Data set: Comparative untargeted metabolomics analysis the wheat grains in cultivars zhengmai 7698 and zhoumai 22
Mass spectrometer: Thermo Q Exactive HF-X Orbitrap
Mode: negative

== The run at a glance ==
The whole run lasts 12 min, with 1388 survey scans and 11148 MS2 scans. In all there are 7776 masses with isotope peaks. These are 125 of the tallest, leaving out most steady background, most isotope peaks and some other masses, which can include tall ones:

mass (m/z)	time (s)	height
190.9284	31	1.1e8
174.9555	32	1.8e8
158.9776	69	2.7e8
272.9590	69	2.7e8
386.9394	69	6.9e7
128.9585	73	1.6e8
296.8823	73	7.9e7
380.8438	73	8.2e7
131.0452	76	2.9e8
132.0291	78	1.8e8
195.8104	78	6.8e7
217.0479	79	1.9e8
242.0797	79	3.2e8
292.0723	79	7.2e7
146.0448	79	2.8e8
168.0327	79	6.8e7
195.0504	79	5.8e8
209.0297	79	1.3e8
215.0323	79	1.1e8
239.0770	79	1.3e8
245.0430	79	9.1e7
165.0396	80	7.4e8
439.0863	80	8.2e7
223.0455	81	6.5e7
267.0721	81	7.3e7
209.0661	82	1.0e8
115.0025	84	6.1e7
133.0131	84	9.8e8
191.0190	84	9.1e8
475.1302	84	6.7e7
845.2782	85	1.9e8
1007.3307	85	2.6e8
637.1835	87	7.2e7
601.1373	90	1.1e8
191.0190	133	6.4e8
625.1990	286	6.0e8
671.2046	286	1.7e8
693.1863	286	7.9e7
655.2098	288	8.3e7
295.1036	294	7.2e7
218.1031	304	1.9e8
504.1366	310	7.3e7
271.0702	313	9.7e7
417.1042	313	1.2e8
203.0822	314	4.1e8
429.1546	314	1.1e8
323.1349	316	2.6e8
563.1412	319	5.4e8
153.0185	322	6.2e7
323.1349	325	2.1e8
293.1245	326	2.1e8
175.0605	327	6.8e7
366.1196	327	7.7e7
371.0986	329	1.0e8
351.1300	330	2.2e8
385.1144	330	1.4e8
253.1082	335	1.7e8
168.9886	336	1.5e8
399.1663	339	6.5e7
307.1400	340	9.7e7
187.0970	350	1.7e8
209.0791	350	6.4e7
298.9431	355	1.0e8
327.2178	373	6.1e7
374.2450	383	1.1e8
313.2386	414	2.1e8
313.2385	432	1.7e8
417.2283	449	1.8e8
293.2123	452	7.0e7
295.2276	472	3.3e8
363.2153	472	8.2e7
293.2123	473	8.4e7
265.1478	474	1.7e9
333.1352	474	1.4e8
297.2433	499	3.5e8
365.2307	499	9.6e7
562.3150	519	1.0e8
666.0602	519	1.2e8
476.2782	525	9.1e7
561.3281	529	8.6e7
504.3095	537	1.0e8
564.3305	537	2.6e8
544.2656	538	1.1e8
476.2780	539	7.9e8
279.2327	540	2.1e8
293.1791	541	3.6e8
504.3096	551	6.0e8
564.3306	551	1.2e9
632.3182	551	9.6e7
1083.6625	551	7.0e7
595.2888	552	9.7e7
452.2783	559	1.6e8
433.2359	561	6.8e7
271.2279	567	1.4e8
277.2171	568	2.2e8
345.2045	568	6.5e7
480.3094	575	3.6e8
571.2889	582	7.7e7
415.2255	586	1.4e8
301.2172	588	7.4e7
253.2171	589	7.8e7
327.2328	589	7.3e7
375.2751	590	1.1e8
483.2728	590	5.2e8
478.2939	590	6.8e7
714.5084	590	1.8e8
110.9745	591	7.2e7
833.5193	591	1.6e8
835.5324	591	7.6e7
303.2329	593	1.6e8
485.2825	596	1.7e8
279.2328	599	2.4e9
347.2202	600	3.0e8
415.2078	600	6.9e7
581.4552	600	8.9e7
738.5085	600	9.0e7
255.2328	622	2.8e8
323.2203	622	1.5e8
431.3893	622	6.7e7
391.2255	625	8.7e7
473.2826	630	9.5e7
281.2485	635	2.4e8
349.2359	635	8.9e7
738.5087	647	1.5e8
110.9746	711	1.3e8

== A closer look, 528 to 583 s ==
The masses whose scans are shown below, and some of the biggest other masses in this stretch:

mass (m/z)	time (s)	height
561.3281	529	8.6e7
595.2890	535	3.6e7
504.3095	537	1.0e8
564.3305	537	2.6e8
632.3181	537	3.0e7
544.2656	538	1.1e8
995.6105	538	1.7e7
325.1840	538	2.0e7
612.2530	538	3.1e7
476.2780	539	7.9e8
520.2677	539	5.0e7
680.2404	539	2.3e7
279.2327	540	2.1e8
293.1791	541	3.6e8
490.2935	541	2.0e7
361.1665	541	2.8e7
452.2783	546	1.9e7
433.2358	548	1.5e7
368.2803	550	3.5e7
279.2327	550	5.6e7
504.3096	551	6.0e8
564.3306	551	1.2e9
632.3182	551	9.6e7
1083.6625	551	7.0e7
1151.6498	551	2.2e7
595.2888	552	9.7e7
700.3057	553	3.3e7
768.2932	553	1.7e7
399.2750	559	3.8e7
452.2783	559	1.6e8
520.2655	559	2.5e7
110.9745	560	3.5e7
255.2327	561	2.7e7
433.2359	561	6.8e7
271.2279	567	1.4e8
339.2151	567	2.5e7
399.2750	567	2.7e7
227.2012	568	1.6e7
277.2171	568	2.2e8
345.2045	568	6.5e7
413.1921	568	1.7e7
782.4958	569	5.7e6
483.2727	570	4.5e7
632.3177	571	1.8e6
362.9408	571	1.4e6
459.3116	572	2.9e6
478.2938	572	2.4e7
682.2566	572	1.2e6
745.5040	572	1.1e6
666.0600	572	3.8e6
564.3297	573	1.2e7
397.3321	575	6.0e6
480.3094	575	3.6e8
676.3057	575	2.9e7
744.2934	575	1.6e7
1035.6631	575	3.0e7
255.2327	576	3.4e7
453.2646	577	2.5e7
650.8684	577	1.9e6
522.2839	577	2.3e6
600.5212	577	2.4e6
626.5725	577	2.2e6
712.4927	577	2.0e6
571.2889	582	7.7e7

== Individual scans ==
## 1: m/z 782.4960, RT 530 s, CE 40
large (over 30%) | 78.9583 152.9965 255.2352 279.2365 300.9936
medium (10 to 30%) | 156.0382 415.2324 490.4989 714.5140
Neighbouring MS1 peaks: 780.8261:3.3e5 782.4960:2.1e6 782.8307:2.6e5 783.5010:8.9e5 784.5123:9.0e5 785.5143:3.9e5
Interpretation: Best ion formula, uncertain: C42H73NO10P-.

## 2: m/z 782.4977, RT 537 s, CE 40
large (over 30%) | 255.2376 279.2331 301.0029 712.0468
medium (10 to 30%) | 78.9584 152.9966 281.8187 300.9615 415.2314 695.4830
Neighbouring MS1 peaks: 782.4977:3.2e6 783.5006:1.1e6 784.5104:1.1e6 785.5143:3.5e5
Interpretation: Best ion formula, uncertain: C42H73NO10P-. (p = 0.79)

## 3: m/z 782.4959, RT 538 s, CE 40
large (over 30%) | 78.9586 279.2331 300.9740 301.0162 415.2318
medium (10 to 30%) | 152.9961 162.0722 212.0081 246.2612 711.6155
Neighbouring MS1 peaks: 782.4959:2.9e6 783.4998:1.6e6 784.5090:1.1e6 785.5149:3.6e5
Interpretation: Best ion formula, uncertain: C42H73NO10P-.

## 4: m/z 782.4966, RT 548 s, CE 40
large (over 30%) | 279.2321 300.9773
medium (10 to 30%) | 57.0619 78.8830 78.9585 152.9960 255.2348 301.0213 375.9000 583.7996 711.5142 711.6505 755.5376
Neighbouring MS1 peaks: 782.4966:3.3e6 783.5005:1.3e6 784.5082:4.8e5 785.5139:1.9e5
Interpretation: Fragments: 279.2321 C18H31O2-, 78.9585 O3P-. Best ion formula, uncertain: C42H73NO10P-.

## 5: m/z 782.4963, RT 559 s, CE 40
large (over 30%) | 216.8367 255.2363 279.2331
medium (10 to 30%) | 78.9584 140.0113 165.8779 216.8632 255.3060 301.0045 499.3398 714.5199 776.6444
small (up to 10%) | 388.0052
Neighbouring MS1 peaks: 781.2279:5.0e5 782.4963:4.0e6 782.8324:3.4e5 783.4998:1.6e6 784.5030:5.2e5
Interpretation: Best ion formula, uncertain: C42H73NO10P-.

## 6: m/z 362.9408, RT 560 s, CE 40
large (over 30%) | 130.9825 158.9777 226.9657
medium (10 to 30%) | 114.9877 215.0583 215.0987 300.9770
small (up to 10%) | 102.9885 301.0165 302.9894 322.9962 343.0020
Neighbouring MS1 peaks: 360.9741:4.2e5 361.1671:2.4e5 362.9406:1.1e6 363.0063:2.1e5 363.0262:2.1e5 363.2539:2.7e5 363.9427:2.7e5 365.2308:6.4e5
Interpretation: Reads as inorganic or metal-containing ion. (p = 0.80)

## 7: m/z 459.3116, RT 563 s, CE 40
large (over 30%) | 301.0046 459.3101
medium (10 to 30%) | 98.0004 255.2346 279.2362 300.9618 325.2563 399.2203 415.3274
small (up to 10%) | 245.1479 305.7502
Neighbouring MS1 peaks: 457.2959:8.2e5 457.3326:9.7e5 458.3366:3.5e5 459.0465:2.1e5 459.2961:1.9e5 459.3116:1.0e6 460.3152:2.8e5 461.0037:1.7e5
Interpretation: Best ion formula, uncertain: C28H43O5-. A better scan would help confirm this.

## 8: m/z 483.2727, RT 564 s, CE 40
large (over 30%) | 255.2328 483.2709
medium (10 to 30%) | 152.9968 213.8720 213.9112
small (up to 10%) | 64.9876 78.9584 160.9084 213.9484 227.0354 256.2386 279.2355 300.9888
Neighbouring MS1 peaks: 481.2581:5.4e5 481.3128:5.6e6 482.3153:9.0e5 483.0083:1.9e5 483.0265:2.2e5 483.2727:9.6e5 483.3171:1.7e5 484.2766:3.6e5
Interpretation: Composition C22H44O9P-; not identified further.

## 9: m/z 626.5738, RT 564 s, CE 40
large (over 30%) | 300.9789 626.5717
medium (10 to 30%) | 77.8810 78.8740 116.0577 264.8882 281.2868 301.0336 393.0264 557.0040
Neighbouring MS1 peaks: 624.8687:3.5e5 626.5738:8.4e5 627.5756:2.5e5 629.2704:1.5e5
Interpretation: Best ion formula, uncertain: C38H76NO5-. A better scan would help confirm this.

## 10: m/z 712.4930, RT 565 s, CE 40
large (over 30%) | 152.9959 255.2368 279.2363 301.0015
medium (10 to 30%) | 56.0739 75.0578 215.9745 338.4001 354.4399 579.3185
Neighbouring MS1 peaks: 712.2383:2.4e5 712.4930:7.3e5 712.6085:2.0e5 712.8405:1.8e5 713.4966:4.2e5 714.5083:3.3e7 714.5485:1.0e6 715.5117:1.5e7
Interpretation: Best ion formula, uncertain: C39H71NO8P-. A better scan would help confirm this. Much of the strong signal is not assigned to this ion.

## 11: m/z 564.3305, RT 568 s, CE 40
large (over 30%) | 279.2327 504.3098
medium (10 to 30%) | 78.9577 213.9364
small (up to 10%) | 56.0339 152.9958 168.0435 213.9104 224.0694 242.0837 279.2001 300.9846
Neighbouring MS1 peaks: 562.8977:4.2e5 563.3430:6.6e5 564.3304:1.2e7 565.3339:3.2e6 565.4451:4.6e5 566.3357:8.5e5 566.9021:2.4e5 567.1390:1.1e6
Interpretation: Best ion formula, uncertain: C27H51NO9P-. This ion alone may not settle the call.

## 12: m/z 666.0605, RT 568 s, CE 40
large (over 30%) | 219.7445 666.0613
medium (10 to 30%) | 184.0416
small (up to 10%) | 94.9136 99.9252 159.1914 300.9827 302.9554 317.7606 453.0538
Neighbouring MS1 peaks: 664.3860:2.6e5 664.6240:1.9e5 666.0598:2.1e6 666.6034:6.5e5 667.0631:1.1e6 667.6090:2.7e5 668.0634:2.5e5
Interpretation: Reads as inorganic or metal-containing ion. (p = 0.65)

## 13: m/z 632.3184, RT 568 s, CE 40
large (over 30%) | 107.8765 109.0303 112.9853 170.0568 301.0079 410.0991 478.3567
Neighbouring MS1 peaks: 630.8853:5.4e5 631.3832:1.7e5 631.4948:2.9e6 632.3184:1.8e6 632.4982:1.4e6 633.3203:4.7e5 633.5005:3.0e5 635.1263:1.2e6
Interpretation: Best ion formula, uncertain: C28H52NNaO11P-. This ion alone may not settle the call. (p = 0.55)

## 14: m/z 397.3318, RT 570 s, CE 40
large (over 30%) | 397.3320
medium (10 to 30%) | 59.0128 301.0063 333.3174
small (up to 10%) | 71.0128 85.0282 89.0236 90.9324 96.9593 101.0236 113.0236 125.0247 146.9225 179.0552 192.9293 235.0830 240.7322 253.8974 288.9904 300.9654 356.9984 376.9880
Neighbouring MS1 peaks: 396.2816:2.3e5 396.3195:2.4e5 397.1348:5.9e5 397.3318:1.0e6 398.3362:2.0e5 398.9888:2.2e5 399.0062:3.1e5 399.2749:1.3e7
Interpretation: Peaks explained: 89.0236 C3H5O3-, 71.0128 C3H3O2-, 59.0128 C2H3O2-. Best ion formula, uncertain: C24H45O4-. The spectrum may be mixed.

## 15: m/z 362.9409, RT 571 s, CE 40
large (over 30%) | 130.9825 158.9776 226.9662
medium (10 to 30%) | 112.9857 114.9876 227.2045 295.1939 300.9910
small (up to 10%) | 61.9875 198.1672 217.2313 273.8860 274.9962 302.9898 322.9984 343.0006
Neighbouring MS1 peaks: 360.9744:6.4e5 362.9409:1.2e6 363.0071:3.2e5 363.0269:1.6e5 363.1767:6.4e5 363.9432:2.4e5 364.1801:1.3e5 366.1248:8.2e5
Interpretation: Reads as inorganic or metal-containing ion. (p = 0.80)

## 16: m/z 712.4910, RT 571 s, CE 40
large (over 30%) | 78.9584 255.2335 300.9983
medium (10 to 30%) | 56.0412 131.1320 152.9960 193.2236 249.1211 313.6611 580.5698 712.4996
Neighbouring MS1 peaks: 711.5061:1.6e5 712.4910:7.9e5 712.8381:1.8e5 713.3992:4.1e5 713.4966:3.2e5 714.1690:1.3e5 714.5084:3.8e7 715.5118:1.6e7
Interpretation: C39H71NO8P-; most likely C39H72NO8P as [M-H]-. No structure assigned.

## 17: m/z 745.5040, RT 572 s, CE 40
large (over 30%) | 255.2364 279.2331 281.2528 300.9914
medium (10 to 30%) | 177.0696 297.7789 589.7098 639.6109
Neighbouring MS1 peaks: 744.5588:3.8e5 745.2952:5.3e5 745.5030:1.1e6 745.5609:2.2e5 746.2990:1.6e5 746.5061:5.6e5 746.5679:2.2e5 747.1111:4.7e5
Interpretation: Composition C40H74O10P-; not identified further.

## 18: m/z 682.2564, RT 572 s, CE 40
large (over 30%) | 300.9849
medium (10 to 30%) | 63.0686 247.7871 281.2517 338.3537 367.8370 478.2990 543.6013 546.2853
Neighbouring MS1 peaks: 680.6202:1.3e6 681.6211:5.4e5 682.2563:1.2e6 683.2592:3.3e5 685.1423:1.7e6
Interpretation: Ranked ion formulas (unconfirmed): C32H46NO11P2- 0.25.

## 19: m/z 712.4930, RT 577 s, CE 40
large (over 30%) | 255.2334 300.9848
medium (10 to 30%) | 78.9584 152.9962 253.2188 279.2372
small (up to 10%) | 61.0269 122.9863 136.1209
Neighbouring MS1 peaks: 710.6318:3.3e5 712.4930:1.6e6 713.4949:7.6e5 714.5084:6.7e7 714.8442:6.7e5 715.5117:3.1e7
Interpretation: Best ion formula, uncertain: C39H71NO8P-.

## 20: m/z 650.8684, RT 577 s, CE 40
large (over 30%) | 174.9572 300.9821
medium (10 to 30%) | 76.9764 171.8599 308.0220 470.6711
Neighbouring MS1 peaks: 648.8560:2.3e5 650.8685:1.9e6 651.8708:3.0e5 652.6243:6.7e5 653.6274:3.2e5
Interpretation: Reads as inorganic or metal-containing ion. (p = 0.65)

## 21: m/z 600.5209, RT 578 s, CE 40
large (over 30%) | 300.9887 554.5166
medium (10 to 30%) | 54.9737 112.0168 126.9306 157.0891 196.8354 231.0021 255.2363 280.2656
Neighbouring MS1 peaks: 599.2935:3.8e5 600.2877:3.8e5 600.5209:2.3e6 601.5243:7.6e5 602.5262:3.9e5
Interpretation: Best ion formula, uncertain: C35H70NO6-. Much of the strong signal is not assigned to this ion.

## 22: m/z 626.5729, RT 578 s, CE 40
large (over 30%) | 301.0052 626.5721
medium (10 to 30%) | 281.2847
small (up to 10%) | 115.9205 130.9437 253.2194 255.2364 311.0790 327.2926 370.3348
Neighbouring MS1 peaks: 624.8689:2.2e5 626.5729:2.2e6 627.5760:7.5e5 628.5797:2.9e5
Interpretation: Composition C38H76NO5-; not identified further.

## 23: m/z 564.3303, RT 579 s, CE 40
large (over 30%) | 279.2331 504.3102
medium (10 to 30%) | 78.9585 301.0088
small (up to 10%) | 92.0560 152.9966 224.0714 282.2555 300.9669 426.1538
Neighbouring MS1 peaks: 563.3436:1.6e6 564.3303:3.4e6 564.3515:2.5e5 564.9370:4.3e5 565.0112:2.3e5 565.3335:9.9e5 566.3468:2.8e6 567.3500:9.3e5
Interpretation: Composition C27H51NO9P-; not identified further. A better scan would help confirm this.

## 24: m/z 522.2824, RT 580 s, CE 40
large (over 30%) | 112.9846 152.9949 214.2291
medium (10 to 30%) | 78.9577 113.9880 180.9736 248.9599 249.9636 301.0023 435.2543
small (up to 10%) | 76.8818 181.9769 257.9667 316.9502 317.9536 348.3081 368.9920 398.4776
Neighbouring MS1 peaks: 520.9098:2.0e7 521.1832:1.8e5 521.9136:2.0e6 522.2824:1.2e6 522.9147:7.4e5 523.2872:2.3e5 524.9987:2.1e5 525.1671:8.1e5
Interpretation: Assigned product ions: 152.9949 C3H6O5P-, 78.9577 O3P-. Composition C24H45NO9P-; not identified further. The spectrum may be mixed.

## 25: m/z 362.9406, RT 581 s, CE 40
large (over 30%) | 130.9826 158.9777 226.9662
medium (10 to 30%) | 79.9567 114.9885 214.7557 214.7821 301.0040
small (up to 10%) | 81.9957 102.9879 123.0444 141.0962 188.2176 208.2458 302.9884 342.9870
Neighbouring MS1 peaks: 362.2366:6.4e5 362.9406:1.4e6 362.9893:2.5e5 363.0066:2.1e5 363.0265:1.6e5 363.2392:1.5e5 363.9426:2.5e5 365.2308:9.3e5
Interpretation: Reads as inorganic or metal-containing ion. (p = 0.80)

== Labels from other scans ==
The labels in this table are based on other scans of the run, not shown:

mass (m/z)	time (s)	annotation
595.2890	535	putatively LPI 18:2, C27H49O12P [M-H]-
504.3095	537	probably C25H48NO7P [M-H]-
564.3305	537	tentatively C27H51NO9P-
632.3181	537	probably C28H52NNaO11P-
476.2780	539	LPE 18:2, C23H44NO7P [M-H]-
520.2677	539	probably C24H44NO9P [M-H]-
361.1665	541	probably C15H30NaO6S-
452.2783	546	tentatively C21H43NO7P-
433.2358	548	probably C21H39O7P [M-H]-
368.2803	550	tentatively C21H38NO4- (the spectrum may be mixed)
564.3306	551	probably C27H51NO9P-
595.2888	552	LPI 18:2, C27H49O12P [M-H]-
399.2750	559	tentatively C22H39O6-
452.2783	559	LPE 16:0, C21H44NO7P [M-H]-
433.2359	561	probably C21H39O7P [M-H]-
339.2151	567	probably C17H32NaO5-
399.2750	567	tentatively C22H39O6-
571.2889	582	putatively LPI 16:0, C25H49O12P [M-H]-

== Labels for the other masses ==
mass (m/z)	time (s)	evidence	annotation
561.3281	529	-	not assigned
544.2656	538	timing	probably [M-H+HCOONa]- of the molecule that gives 476.2780 (LPE 18:2)
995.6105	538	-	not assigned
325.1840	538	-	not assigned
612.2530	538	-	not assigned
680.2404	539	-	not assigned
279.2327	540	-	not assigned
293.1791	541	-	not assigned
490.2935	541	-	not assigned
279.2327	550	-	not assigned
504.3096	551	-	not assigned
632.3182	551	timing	probably [M-H+HCOONa]- of the molecule that gives 564.3306 (C27H52NO9P)
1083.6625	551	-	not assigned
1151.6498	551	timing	probably [2M+Na-2H]- of the molecule that gives 564.3306 (C27H52NO9P)
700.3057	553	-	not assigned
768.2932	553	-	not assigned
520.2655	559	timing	probably [M-H+HCOONa]- of the molecule that gives 452.2783 (LPE 16:0)
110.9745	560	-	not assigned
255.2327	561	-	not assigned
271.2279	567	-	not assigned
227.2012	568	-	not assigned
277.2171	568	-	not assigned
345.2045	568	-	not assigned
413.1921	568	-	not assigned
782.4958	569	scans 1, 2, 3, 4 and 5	tentatively C42H73NO10P-
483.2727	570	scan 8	probably C22H44O9P-
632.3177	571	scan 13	tentatively C28H52NNaO11P-
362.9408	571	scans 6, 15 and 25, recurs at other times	probably an inorganic or metal-containing ion (perhaps background, or a peak's tail)
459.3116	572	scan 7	tentatively C28H43O5-
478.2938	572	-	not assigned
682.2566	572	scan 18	not assigned
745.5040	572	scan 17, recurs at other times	probably C40H74O10P- (perhaps background, or a peak's tail)
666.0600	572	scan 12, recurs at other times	probably an inorganic or metal-containing ion (perhaps background, or a peak's tail)
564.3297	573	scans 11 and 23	tentatively C27H51NO9P-
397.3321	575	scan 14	tentatively C24H45O4- (the spectrum may be mixed)
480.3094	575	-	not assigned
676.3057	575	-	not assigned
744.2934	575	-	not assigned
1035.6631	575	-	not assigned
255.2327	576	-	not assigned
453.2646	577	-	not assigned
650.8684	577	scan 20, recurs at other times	probably an inorganic or metal-containing ion (perhaps background, or a peak's tail)
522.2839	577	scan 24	probably C24H45NO9P- (the spectrum may be mixed)
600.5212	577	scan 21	tentatively C35H70NO6- (the spectrum may be mixed)
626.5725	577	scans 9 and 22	tentatively C38H76NO5-
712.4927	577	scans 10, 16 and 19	probably C39H72NO8P [M-H]-

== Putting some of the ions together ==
- At 539 s, 2 masses probably come from one molecule, LPE 18:2 (C23H44NO7P): 476.2780 [M-H]- and 544.2656 [M-H+HCOONa]-.
- At 551 s, 3 masses probably come from one molecule, C27H52NO9P: 564.3306 [M-H]-, 632.3182 [M-H+HCOONa]- and 1151.6498 [2M+Na-2H]-.
- At 559 s, 2 masses probably come from one molecule, LPE 16:0 (C21H44NO7P): 452.2783 [M-H]- and 520.2655 [M-H+HCOONa]-.